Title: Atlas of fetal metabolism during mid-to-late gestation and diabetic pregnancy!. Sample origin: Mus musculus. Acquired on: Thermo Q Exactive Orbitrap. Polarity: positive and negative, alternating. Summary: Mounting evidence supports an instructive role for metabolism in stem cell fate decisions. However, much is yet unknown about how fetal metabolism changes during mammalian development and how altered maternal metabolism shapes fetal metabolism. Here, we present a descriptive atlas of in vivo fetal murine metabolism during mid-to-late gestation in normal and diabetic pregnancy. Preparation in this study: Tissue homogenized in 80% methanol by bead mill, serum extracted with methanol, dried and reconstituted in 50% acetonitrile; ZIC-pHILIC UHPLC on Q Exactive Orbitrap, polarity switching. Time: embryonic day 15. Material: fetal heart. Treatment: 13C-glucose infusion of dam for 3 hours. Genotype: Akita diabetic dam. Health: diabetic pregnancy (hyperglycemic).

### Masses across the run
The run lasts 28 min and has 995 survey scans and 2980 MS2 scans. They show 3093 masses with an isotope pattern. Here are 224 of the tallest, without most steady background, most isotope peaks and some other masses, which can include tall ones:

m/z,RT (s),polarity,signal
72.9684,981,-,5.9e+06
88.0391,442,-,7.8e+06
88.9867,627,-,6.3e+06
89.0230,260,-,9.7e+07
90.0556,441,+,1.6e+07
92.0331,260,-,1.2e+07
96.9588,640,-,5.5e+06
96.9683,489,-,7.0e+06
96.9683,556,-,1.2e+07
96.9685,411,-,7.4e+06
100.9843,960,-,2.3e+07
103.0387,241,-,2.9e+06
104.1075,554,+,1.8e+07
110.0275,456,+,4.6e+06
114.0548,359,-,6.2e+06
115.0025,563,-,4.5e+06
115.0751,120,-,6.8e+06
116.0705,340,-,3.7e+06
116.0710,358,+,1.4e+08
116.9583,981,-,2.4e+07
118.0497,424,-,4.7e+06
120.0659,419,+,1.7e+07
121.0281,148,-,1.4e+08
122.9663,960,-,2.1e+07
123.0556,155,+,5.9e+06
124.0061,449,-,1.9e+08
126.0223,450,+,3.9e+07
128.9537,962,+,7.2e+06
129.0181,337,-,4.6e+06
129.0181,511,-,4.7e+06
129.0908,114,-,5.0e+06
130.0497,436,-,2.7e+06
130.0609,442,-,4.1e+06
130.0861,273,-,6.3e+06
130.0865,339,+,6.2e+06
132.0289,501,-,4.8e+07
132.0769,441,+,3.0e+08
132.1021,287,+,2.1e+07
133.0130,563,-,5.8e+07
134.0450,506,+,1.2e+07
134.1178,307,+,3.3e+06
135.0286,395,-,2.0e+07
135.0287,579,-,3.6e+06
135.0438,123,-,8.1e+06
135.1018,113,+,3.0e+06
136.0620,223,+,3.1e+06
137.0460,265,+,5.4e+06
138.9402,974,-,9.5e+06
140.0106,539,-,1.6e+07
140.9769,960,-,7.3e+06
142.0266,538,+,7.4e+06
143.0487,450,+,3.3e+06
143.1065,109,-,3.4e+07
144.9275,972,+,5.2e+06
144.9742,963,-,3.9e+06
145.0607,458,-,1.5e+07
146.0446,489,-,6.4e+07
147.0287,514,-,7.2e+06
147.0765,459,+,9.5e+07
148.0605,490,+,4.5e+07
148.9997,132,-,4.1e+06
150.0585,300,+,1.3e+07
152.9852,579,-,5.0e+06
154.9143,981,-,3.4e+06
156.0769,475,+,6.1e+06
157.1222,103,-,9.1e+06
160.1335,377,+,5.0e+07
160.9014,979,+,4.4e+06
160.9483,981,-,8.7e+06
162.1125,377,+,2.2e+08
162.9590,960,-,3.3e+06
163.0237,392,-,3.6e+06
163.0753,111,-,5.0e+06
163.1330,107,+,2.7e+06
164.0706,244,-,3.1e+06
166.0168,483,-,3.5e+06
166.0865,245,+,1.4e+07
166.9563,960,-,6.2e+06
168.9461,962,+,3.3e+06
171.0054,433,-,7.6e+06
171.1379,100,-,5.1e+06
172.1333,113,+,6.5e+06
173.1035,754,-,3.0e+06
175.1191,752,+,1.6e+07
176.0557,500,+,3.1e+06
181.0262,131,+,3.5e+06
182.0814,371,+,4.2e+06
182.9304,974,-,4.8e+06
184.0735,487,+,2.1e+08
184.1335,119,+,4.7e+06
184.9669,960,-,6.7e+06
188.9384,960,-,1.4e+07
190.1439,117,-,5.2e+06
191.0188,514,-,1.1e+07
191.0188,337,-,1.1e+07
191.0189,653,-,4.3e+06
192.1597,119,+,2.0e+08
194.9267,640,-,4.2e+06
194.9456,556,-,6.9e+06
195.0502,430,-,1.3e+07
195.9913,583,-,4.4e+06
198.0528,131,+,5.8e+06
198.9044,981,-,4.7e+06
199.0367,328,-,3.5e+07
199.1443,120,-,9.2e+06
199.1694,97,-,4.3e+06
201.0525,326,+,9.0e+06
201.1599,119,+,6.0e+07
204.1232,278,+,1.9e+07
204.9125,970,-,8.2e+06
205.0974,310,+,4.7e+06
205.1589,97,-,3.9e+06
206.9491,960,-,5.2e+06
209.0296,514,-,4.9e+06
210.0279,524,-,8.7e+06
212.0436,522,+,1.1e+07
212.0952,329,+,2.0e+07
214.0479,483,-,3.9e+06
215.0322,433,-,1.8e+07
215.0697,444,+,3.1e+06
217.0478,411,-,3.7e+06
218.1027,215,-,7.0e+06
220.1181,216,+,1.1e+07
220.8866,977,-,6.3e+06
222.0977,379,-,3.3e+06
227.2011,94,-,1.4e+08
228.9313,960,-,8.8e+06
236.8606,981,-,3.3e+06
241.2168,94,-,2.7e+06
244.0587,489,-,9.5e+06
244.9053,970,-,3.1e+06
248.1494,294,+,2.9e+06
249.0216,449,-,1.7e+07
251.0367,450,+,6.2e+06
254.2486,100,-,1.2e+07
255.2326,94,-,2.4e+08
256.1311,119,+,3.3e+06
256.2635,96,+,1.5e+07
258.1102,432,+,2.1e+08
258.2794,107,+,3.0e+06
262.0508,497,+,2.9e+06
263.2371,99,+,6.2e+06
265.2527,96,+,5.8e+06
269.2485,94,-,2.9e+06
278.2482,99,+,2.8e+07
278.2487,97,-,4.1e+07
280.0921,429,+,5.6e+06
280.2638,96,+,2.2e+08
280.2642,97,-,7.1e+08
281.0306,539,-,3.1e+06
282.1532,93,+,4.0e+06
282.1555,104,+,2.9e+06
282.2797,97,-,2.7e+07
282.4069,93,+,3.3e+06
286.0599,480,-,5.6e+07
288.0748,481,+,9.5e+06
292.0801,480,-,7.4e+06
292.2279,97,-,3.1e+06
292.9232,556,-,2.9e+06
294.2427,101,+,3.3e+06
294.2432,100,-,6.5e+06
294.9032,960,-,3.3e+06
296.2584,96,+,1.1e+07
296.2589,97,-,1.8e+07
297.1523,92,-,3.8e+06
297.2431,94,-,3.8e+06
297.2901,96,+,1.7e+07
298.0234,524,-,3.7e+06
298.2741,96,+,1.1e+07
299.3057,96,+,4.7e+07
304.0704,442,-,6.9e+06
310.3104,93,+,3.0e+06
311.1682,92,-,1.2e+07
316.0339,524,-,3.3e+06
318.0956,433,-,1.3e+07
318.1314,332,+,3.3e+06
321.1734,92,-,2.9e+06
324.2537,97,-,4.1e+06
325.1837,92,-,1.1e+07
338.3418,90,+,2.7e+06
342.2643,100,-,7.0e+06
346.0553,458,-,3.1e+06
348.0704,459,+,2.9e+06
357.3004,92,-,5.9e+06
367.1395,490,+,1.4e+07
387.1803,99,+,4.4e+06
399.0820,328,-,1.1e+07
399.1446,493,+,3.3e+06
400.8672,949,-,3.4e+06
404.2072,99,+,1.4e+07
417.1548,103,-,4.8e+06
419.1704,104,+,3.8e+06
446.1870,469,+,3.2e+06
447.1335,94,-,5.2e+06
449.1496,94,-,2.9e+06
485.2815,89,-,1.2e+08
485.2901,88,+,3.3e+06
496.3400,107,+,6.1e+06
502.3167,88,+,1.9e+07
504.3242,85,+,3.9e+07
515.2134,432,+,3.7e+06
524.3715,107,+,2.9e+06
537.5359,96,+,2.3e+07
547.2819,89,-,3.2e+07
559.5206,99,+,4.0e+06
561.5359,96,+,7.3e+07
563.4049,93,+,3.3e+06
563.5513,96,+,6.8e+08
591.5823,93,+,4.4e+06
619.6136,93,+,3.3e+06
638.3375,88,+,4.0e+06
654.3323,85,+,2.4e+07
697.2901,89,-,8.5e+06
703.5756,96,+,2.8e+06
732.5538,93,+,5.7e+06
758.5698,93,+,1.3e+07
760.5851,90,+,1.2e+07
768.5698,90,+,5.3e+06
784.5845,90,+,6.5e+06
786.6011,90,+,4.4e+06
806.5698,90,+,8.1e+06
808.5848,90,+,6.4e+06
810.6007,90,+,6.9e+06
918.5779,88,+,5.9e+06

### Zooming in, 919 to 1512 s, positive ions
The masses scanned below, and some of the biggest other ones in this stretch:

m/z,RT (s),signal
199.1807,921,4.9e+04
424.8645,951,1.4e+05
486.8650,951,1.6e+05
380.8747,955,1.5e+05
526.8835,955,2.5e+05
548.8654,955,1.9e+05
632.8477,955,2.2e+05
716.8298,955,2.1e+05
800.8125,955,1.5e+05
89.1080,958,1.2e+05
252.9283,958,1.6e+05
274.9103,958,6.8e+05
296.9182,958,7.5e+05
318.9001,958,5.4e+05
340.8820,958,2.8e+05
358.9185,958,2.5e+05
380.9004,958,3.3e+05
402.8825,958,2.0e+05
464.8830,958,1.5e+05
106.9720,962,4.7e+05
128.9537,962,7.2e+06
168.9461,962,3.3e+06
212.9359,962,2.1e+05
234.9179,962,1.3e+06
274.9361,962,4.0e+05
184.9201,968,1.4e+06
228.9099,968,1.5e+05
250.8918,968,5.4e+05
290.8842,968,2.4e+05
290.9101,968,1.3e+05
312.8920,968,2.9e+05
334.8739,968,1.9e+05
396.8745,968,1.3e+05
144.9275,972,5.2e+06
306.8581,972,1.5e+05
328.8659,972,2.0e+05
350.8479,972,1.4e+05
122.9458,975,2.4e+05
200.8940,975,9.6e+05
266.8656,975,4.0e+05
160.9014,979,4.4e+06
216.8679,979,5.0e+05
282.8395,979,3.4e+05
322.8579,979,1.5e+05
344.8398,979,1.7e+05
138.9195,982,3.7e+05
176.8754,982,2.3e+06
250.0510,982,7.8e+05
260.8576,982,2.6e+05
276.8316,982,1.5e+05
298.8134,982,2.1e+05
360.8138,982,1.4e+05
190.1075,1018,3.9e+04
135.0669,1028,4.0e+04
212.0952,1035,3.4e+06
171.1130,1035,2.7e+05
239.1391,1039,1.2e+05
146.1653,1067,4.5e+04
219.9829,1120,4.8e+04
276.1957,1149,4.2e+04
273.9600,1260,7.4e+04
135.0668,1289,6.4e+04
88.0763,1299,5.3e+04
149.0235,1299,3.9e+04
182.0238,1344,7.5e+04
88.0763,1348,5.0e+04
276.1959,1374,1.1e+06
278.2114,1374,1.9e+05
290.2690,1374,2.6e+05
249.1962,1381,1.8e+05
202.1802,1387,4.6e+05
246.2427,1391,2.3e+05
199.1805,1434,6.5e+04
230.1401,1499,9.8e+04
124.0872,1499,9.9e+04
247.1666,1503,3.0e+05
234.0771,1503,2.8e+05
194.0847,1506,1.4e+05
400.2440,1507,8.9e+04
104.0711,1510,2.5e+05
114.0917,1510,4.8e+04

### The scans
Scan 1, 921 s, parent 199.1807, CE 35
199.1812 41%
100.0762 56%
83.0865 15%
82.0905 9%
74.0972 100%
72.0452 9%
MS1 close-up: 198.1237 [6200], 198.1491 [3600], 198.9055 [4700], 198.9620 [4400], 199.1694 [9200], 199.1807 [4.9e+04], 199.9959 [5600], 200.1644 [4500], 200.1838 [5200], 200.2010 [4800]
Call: C11H23N2O+; most likely C11H22N2O as [M+H]+. No structure assigned. Likely class: Organic carbonic acids and derivatives.
Candidates for C11H22N2O [M+H]+, with the chance of each: 3-cyclohexyl-1,1-diethylurea, CCN(CC)C(=O)NC1CCCCC1 (20%); other (80%)
Peak assignments: 72.0452 C3H6NO+; 74.0972 C4H12N+; 83.0865 C6H11+; 100.0762 C5H10NO+ loss of C6H13N; 199.1812 precursor

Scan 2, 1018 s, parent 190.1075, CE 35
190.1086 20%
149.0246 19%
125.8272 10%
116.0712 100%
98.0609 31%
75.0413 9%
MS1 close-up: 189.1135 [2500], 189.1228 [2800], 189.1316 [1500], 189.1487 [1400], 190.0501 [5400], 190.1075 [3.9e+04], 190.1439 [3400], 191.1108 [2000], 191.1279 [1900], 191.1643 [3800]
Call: Composition C8H16NO4+; not identified further.
Peak assignments: 98.0609 C5H8NO+ loss of C3H8O3; 116.0712 C5H10NO2+ loss of C3H6O2; 190.1086 precursor

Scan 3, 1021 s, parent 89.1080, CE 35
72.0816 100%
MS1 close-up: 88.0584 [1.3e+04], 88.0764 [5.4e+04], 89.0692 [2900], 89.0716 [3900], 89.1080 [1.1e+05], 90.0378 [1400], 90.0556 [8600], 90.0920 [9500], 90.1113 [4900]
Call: Composition C4H13N2+; not identified further. Likely class: Organonitrogen compounds.
Candidates for C4H12N2 [M+H]+, with the chance of each: Putrescine, NCCCCN (11%); 1,1-Dimethylethylenediamine, CN(C)CCN (4%); other (85%)
Peak assignments: 72.0816 C4H10N+ loss of NH3

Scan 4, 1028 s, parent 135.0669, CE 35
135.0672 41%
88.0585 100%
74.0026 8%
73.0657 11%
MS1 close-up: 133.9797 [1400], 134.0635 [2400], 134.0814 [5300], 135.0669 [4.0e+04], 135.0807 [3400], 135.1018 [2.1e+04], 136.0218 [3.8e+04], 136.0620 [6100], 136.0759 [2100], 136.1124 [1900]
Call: Tentative composition C6H7N4+. Some main peaks are unassigned, so the spectrum may be mixed.

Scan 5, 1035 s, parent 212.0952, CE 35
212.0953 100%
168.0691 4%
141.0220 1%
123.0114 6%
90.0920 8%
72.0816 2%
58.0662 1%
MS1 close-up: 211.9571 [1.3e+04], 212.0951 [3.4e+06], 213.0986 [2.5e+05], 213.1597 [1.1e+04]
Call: Composition C7H18NO4S+; not identified further.
Peak assignments: 58.0662 C3H8N+; 72.0816 C4H10N+; 90.0920 C4H12NO+; 123.0114 C3H7O3S+ loss of C4H11NO; 141.0220 C3H9O4S+ loss of C4H9N; 168.0691 C5H14NO3S+ loss of C2H4O; 212.0953 precursor

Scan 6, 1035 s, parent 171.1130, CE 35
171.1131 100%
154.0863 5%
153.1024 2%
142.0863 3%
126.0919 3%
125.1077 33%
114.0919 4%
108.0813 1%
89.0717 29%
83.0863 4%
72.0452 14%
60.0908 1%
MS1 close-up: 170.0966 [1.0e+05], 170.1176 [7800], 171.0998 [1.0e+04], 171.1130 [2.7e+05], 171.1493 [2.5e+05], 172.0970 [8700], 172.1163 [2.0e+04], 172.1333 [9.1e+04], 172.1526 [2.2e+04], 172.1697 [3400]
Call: Composition C8H15N2O2+; not identified further.
Candidates for C8H14N2O2 [M+H]+, with the chance of each: 1,5-diazecane-2,6-dione, O=C1CCCCNC(=O)CCN1 (10%); other (90%)
Peak assignments: 72.0452 C3H6NO+ loss of C5H9NO; 83.0863 C6H11+ loss of C2H4N2O2; 89.0717 C3H9N2O+ loss of C5H6O; 108.0813 C7H10N+ loss of CH5NO2; 114.0919 C6H12NO+ loss of C2H3NO; 125.1077 C7H13N2+ loss of CH2O2; 126.0919 C7H12NO+ loss of CH3NO; 142.0863 C7H12NO2+ loss of CH3N; 153.1024 C8H13N2O+ loss of H2O; 154.0863 C8H12NO2+ loss of NH3; 171.1131 precursor

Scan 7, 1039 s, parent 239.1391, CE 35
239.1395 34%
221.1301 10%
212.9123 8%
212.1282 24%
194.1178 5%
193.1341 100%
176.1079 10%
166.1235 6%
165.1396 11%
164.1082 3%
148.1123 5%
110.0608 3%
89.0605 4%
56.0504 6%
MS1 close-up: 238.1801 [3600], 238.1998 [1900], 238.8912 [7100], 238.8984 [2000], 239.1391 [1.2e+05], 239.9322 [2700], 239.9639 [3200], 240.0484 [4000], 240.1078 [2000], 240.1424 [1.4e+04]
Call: Composition C12H19N2O3+; not identified further.
Candidates for C12H18N2O3 [M+H]+, with the chance of each: O=C(O)C1C2CNCC(C2)C2CCCC(=O)N21 (4%); 2-amino-6-(2-formyl-5-methylpyrrol-1-yl)hexanoic acid, Cc1ccc(C=O)n1CCCCC(N)C(=O)O (in silico) (4%); O=C(O)C1CC2(CN1)CC1(CCCC1)NC2=O (3%); other (89%)
Peak assignments: 56.0504 C3H6N+; 148.1123 C10H14N+ loss of C2H5NO3; 165.1396 C10H17N2+ loss of C2H2O3; 166.1235 C10H16NO+ loss of C2H3NO2; 176.1079 C11H14NO+ loss of CH5NO2; 193.1341 C11H17N2O+ loss of CH2O2; 194.1178 C11H16NO2+ loss of CH3NO; 212.1282 C11H18NO3+ loss of HCN; 221.1301 C12H17N2O2+ loss of H2O; 239.1395 precursor

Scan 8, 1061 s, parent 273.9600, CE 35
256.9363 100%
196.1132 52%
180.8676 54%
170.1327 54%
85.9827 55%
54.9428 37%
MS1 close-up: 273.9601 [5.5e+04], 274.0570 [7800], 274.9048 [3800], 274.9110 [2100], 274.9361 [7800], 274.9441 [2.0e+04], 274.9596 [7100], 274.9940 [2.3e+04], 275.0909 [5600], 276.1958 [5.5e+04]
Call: Reads as inorganic or metal-containing ion.

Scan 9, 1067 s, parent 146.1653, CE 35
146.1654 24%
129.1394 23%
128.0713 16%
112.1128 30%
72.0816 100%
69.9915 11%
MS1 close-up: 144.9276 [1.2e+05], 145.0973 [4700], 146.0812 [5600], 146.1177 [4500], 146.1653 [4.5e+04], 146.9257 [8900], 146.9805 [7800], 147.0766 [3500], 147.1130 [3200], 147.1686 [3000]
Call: C7H20N3+; most likely C7H19N3 as [M+H]+. No structure assigned. Likely class: Organonitrogen compounds.
Peak assignments: 72.0816 C4H10N+ loss of C3H10N2; 129.1394 C7H17N2+ loss of NH3; 146.1654 precursor

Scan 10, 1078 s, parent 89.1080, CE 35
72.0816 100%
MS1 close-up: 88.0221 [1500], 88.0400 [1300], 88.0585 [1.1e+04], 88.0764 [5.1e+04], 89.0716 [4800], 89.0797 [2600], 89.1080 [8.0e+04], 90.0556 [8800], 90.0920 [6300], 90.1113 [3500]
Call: Composition C4H13N2+; not identified further.
Candidates for C4H12N2 [M+H]+, with the chance of each: Putrescine, NCCCCN (14%); 1,1-Dimethylethylenediamine, CN(C)CCN (5%); N'-methylpropane-1,3-diamine, CNCCCN (4%); N-Ethylethylenediamine, CCNCCN (4%); other (73%)
Peak assignments: 72.0816 C4H10N+ loss of NH3

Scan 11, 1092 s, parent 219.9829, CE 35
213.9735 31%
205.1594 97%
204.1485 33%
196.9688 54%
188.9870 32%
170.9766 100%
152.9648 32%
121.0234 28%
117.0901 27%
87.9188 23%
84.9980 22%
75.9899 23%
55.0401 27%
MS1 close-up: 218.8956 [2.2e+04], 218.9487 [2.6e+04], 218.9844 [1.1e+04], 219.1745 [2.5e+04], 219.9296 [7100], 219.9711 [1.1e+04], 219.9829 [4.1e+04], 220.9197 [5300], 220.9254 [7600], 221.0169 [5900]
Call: Reads as inorganic or metal-containing ion.

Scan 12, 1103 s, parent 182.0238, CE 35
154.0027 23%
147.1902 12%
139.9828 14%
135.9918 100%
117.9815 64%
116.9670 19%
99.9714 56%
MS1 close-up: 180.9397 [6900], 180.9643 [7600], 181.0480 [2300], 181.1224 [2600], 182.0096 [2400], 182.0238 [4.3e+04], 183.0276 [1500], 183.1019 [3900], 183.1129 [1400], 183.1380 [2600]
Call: Reads as inorganic or metal-containing ion.

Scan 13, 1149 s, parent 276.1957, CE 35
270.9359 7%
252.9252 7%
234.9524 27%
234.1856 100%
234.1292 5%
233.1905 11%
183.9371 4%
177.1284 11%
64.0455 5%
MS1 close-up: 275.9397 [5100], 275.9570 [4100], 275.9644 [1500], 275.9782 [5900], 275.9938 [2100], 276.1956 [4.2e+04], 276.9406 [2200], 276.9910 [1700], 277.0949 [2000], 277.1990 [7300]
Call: Tentative composition C17H26NO2+. The call may need more than this one scan.
Peak assignments: 177.1284 C12H17O+ loss of C5H9NO; 233.1905 C16H25O+ loss of HNCO; 234.1856 C15H24NO+ loss of C2H2O

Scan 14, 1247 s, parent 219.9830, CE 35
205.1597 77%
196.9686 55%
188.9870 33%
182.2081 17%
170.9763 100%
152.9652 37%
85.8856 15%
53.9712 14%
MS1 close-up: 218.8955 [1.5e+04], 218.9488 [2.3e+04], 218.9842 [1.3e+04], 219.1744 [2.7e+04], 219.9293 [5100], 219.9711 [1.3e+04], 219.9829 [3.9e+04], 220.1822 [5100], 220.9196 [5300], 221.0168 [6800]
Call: Reads as inorganic or metal-containing ion.

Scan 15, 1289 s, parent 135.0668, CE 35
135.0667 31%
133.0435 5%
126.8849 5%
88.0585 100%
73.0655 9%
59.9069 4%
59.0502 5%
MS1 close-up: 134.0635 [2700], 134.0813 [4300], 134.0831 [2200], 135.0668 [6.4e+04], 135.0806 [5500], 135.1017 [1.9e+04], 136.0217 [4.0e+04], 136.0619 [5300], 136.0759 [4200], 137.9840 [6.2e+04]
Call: Tentative composition C6H7N4+. Some main peaks are unassigned, so the spectrum may be mixed.

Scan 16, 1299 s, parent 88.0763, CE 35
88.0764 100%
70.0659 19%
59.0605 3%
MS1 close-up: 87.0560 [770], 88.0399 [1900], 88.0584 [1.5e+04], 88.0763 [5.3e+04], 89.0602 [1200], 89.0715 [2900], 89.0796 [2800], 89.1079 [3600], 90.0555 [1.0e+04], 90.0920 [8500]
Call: C4H10NO+; most likely C4H9NO as [M+H]+. No structure assigned.
Peak assignments: 70.0659 C4H8N+ loss of H2O; 88.0764 precursor

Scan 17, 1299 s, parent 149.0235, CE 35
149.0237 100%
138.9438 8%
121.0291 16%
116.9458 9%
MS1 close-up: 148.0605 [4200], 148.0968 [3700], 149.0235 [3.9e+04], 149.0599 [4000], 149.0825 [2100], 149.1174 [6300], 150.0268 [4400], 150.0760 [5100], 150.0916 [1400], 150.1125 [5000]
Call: Composition C8H5O3+; not identified further. Possibly formed in the source.

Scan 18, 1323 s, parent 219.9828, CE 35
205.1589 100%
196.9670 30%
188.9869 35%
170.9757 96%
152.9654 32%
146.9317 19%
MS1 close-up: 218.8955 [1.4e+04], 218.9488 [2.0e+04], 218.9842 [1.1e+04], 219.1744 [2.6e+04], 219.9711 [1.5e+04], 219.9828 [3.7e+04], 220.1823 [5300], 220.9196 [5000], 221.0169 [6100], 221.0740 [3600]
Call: Reads as inorganic or metal-containing ion.

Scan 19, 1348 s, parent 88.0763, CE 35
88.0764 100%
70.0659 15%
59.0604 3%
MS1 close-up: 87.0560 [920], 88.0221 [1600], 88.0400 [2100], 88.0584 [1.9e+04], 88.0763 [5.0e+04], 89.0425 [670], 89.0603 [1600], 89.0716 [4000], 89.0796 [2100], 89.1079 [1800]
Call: Composition C4H10NO+; not identified further. Possibly formed in the source.
Peak assignments: 70.0659 C4H8N+ loss of H2O; 88.0764 precursor

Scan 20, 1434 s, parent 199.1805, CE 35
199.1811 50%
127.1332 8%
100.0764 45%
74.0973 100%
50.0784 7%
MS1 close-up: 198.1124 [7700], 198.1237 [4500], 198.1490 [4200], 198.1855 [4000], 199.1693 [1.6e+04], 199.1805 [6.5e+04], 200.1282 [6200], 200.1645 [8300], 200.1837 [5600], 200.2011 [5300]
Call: C11H23N2O+; most likely C11H22N2O as [M+H]+. No structure assigned. Likely class: Organic carbonic acids and derivatives.
Candidates for C11H22N2O [M+H]+, with the chance of each: 3-cyclohexyl-1,1-diethylurea, CCN(CC)C(=O)NC1CCCCC1 (43%); other (57%)
Peak assignments: 74.0973 C4H12N+; 100.0764 C5H10NO+ loss of C6H13N; 199.1811 precursor

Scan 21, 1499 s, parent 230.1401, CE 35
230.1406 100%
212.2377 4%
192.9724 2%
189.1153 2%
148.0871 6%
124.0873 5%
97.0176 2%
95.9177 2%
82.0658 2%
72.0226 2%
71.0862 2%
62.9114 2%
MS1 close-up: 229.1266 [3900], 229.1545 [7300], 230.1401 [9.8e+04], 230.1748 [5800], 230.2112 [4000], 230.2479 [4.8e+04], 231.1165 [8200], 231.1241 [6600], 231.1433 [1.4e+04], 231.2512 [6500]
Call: Tentative composition C12H16N5+.
Peak assignments: 71.0862 C5H11+; 82.0658 C5H8N+; 124.0873 C6H10N3+; 148.0871 C8H10N3+ loss of C4H6N2; 189.1153 C10H13N4+ loss of C2H3N; 230.1406 precursor

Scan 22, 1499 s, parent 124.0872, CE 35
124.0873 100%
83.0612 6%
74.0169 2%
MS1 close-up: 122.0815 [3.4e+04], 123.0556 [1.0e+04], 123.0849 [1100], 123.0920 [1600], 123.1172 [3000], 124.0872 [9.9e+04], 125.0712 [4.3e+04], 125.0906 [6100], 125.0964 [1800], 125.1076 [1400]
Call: Composition C6H10N3+; not identified further. A better scan would help confirm this.
Peak assignments: 83.0612 C4H7N2+ loss of C2H3N; 124.0873 precursor

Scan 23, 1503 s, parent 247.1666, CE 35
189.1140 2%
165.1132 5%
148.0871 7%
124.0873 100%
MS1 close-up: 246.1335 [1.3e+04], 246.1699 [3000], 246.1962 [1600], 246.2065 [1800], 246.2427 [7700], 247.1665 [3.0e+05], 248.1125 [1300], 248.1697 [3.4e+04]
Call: Tentative composition C12H19N6+.
Peak assignments: 124.0873 C6H10N3+; 148.0871 C8H10N3+ loss of C4H9N3; 165.1132 C8H13N4+ loss of C4H6N2

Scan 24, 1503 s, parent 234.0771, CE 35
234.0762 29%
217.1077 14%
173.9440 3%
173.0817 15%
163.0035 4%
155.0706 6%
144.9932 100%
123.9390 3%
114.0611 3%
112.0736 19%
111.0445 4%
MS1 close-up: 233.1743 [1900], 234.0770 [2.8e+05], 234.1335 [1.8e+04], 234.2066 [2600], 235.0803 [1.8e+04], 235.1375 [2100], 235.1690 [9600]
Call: Tentatively C[N+](C)(CCO)CCCS(=O)(=O)[O-] (C7H17NO4S, [M+Na]+).
Candidates for C7H17NO4S [M+Na]+, with the chance of each: C[N+](C)(CCO)CCCS(=O)(=O)[O-] (59%); other (41%)
Peak assignments: 112.0736 C4H11NNaO+; 144.9932 C3H6NaO3S+ loss of C4H11NO; 163.0035 C3H8NaO4S+ loss of C4H9N; 234.0762 precursor

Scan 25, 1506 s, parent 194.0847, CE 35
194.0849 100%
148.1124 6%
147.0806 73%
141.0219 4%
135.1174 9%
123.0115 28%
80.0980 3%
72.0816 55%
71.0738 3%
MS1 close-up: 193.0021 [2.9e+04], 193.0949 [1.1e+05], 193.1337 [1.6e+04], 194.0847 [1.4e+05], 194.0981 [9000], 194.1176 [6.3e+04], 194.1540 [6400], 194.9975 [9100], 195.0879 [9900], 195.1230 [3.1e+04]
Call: C7H16NO3S+; most likely C7H17NO4S as [M+H-H2O]+. No structure assigned. A better scan would help confirm this.
Candidates for C7H17NO4S [M+H-H2O]+, with the chance of each: 3-[2-hydroxypropyl(methyl)amino]propane-1-sulfonic acid, CC(O)CN(C)CCCS(=O)(=O)O (32%); other (68%)
Peak assignments: 72.0816 C4H10N+; 123.0115 C3H7O3S+ loss of C4H9N; 194.0849 precursor

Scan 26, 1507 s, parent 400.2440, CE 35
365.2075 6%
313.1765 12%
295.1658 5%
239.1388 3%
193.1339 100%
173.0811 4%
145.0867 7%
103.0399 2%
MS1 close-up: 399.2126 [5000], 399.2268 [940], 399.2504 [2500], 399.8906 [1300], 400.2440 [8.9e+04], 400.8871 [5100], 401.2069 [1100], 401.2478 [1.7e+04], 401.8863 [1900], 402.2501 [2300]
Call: Candidate ion formulas, none certain: C19H34N3O6+, score 0.81. If right, neutral C19H33N3O6, [M+H]+. Assuming C19H34N3O6+: assigned product ions: 365.2075 C19H29N2O5+, 313.1765 C15H25N2O5+, 295.1658 C15H23N2O4+, 193.1339 C11H17N2O+, 145.0867 C7H13O3+. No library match.

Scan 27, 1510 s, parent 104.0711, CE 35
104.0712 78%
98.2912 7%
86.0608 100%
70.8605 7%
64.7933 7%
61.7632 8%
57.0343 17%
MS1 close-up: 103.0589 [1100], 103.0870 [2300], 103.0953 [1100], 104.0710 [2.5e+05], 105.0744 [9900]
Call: Composition C4H10NO2+; not identified further.
Peak assignments: 57.0343 C3H5O+ loss of CH5NO; 86.0608 C4H8NO+ loss of H2O; 104.0712 precursor

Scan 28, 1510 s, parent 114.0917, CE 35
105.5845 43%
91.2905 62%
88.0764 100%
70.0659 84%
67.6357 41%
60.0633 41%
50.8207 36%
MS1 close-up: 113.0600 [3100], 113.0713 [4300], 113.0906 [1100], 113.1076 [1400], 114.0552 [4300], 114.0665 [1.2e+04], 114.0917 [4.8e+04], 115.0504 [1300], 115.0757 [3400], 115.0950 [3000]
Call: Tentative composition C6H12NO+.

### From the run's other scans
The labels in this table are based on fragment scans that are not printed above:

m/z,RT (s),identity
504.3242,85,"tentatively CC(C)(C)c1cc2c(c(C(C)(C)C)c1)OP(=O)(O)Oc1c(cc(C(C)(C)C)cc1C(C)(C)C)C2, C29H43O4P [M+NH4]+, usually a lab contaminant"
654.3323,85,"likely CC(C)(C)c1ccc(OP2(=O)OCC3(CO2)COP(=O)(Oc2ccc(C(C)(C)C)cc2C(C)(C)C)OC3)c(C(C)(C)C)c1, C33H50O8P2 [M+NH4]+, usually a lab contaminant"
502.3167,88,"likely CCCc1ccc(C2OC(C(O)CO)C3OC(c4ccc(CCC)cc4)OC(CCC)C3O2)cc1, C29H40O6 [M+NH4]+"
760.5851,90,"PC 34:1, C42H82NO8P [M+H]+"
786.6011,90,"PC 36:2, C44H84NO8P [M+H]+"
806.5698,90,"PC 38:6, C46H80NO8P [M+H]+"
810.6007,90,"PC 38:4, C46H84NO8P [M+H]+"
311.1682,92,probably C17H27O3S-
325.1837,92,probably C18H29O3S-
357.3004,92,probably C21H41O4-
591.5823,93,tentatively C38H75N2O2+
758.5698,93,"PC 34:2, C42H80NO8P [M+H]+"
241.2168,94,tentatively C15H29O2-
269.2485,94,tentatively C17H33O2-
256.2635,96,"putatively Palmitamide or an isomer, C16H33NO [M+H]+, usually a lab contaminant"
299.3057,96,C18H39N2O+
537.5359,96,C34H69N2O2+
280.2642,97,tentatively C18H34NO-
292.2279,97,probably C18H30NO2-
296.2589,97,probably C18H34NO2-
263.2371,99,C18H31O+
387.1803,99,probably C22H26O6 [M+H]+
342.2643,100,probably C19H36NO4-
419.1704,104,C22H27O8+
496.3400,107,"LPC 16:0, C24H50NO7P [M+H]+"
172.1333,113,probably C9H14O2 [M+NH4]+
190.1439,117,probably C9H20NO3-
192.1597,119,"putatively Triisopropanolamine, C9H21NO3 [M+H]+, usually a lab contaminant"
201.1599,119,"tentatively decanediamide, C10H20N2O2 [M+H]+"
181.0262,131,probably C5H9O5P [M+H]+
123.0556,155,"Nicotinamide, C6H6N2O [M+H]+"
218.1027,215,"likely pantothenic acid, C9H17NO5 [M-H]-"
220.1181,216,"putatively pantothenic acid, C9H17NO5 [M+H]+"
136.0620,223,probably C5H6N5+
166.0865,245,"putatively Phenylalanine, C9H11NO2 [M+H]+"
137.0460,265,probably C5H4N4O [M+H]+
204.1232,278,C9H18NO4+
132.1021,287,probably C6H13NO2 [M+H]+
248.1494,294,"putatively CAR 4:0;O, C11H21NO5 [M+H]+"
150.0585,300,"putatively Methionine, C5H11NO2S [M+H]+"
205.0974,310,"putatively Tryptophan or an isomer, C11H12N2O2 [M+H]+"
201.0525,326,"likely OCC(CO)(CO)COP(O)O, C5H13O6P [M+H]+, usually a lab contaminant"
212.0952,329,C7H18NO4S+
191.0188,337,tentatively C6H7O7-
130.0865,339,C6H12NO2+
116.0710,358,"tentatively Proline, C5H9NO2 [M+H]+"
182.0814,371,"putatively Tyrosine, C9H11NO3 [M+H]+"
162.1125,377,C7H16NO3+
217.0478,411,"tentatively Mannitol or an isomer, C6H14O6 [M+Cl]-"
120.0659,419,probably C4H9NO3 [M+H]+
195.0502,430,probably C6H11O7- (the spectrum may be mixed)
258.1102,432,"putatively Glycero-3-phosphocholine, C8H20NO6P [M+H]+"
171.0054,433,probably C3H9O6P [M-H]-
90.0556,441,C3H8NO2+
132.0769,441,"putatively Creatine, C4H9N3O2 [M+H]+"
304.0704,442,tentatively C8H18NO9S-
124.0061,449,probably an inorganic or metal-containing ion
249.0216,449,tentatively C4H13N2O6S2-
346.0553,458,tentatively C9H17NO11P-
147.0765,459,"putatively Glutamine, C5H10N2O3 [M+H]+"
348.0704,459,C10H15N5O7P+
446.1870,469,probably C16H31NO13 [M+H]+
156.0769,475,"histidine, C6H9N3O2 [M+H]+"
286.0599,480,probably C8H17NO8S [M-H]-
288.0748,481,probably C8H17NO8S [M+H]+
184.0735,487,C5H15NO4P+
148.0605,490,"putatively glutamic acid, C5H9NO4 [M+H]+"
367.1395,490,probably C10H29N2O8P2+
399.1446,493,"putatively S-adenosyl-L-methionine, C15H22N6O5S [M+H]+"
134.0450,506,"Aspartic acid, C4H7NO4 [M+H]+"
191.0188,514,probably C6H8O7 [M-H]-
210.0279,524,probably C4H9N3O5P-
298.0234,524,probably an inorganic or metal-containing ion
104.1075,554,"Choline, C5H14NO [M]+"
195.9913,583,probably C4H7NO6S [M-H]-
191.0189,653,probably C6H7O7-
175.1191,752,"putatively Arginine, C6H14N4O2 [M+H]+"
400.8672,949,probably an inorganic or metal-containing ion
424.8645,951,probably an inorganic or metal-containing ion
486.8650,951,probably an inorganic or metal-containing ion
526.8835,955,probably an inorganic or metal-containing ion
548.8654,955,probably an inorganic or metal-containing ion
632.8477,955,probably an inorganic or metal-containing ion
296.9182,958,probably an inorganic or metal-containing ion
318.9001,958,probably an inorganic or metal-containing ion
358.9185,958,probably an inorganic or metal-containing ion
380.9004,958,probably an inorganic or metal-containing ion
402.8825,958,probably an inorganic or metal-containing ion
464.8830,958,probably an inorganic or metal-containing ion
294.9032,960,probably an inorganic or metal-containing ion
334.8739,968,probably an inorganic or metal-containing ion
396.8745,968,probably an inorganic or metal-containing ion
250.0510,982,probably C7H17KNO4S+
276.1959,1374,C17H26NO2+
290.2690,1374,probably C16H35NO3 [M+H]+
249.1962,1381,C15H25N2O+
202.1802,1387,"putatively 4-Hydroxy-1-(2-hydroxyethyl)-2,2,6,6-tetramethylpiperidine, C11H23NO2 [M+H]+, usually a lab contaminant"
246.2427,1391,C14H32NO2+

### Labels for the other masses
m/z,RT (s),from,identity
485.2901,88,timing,probably [M+H]+ of the molecule that gives 502.3167 (C29H40O6)
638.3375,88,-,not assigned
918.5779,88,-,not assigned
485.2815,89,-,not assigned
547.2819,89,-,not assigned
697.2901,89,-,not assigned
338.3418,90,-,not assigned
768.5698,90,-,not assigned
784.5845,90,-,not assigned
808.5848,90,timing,probably [M+Na]+ of the molecule that gives 786.6011 (PC 36:2)
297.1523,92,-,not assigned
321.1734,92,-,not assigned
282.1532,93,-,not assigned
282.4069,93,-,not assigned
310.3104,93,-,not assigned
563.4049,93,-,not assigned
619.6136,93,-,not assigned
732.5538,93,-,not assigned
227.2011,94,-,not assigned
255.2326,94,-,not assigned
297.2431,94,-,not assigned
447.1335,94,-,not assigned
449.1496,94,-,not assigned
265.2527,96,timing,probably [M+H-NH3]+ of the molecule that gives 299.3057 (C18H35NO)
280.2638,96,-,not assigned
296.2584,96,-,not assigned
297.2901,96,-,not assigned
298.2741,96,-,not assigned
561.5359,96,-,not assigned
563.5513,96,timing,probably [2M+H]+ of the molecule that gives 299.3057 (C18H35NO)
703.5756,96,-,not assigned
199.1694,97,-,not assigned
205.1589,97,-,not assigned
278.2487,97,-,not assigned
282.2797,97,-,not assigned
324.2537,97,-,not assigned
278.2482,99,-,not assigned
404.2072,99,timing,probably [M+NH4]+ of the molecule that gives 387.1803 (C22H26O6)
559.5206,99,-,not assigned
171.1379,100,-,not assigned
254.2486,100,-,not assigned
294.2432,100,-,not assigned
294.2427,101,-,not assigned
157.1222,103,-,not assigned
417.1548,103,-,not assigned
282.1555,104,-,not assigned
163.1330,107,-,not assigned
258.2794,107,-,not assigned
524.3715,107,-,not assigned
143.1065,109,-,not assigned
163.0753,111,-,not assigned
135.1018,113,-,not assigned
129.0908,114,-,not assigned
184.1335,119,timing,probably [M+H-NH3]+ of the molecule that gives 201.1599 (tentatively decanediamide)
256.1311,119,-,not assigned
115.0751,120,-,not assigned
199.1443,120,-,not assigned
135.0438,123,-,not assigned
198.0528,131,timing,probably [M+NH4]+ of the molecule that gives 181.0262 (C5H9O5P)
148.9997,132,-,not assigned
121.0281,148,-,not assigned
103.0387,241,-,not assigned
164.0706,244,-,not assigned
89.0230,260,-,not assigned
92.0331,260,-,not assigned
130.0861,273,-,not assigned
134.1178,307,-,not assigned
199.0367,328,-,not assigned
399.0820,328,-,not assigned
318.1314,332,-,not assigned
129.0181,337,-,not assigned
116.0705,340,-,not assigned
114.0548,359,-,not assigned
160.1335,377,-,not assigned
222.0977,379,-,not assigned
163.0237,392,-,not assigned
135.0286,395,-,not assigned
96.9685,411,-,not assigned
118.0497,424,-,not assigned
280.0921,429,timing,probably [M+Na]+ of the molecule that gives 258.1102 (putatively Glycero-3-phosphocholine)
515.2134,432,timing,probably [2M+H]+ of the molecule that gives 258.1102 (putatively Glycero-3-phosphocholine)
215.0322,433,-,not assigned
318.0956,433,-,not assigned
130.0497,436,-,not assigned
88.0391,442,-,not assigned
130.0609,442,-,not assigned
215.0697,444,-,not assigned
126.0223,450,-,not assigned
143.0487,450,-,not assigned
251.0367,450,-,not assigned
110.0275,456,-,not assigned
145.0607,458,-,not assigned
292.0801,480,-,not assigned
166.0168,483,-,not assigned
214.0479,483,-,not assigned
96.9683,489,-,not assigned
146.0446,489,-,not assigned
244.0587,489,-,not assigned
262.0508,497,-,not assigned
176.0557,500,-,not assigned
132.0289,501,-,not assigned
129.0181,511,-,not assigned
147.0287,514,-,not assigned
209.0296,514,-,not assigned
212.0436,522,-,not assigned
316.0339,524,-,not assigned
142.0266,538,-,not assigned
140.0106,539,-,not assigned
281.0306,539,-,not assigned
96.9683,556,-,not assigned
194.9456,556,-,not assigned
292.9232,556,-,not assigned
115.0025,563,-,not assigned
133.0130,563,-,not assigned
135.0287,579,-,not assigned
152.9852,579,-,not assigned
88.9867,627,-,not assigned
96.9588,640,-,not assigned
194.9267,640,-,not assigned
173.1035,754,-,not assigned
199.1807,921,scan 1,probably C11H22N2O [M+H]+
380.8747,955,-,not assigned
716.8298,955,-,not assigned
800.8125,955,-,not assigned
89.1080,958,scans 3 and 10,C4H13N2+
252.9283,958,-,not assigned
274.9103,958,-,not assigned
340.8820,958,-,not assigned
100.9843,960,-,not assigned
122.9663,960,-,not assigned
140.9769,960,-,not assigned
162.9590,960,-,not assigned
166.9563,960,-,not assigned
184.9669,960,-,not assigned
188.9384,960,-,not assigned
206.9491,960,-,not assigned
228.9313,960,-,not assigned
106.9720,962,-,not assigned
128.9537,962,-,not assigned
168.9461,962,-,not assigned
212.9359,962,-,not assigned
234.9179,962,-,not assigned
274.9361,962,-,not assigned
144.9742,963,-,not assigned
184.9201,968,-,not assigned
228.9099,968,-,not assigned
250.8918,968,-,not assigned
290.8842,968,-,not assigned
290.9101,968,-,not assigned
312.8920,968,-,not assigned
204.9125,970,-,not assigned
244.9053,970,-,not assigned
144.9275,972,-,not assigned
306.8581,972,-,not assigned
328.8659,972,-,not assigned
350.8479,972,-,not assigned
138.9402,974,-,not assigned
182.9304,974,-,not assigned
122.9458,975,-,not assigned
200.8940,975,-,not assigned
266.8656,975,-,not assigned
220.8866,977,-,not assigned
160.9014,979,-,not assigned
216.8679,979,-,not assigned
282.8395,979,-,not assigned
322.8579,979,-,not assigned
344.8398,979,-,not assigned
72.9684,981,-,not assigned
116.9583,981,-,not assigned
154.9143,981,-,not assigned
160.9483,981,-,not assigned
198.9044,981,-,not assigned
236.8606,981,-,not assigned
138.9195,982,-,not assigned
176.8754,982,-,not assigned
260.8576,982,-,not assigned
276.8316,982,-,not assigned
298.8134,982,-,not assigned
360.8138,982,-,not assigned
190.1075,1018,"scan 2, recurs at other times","C8H16NO4+ (perhaps background, or a peak's tail)"
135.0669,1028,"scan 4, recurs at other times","tentatively C6H7N4+ (the spectrum may be mixed) (perhaps background, or a peak's tail)"
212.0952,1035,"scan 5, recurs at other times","C7H18NO4S+ (perhaps background, or a peak's tail)"
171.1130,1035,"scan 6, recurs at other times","C8H15N2O2+ (perhaps background, or a peak's tail)"
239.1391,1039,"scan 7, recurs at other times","C12H19N2O3+ (perhaps background, or a peak's tail)"
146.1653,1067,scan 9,probably C7H19N3 [M+H]+
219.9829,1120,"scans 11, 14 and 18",probably an inorganic or metal-containing ion
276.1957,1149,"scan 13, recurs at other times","tentatively C17H26NO2+ (perhaps background, or a peak's tail)"
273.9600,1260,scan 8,probably an inorganic or metal-containing ion
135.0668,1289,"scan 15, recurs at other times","tentatively C6H7N4+ (the spectrum may be mixed) (perhaps background, or a peak's tail)"
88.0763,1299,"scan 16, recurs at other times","probably C4H9NO [M+H]+ (perhaps background, or a peak's tail)"
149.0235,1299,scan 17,probably C8H5O3+
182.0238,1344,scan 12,probably an inorganic or metal-containing ion
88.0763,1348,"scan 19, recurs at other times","probably C4H10NO+ (perhaps background, or a peak's tail)"
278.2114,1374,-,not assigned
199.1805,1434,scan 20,probably C11H22N2O [M+H]+
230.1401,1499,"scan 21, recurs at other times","tentatively C12H16N5+ (perhaps background, or a peak's tail)"
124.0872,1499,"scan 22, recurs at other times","probably C6H10N3+ (perhaps background, or a peak's tail)"
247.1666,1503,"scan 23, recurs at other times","tentatively C12H19N6+ (perhaps background, or a peak's tail)"
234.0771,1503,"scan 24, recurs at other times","tentatively C[N+](C)(CCO)CCCS(=O)(=O)[O-], C7H17NO4S [M+Na]+, usually a lab contaminant (perhaps background, or a peak's tail)"
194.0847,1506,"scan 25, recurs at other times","probably C7H17NO4S [M+H-H2O]+ (perhaps background, or a peak's tail)"
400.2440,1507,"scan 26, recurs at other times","not assigned (perhaps background, or a peak's tail)"
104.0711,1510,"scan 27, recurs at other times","C4H10NO2+ (perhaps background, or a peak's tail)"
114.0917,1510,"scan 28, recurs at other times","tentatively C6H12NO+ (perhaps background, or a peak's tail)"

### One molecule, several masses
- At 88 s, 2 masses probably come from one molecule, likely CCCc1ccc(C2OC(C(O)CO)C3OC(c4ccc(CCC)cc4)OC(CCC)C3O2)cc1 (C29H40O6): 502.3167 [M+NH4]+ and 485.2901 [M+H]+.
- At 90 s, 2 masses probably come from one molecule, PC 36:2 (C44H84NO8P): 786.6011 [M+H]+ and 808.5848 [M+Na]+.
- At 96 s, 3 masses probably come from one molecule, C18H35NO: 299.3057 [M+NH4]+, 563.5513 [2M+H]+ and 265.2527 [M+H-NH3]+.
- At 99 s, 2 masses probably come from one molecule, C22H26O6: 387.1803 [M+H]+ and 404.2072 [M+NH4]+.
- At 119 s, 2 masses probably come from one molecule, tentatively decanediamide (C10H20N2O2): 201.1599 [M+H]+ and 184.1335 [M+H-NH3]+.
- At 131 s, 2 masses probably come from one molecule, C5H9O5P: 181.0262 [M+H]+ and 198.0528 [M+NH4]+.
- At 432 s, 3 masses probably come from one molecule, putatively Glycero-3-phosphocholine (C8H20NO6P): 258.1102 [M+H]+, 280.0921 [M+Na]+ and 515.2134 [2M+H]+.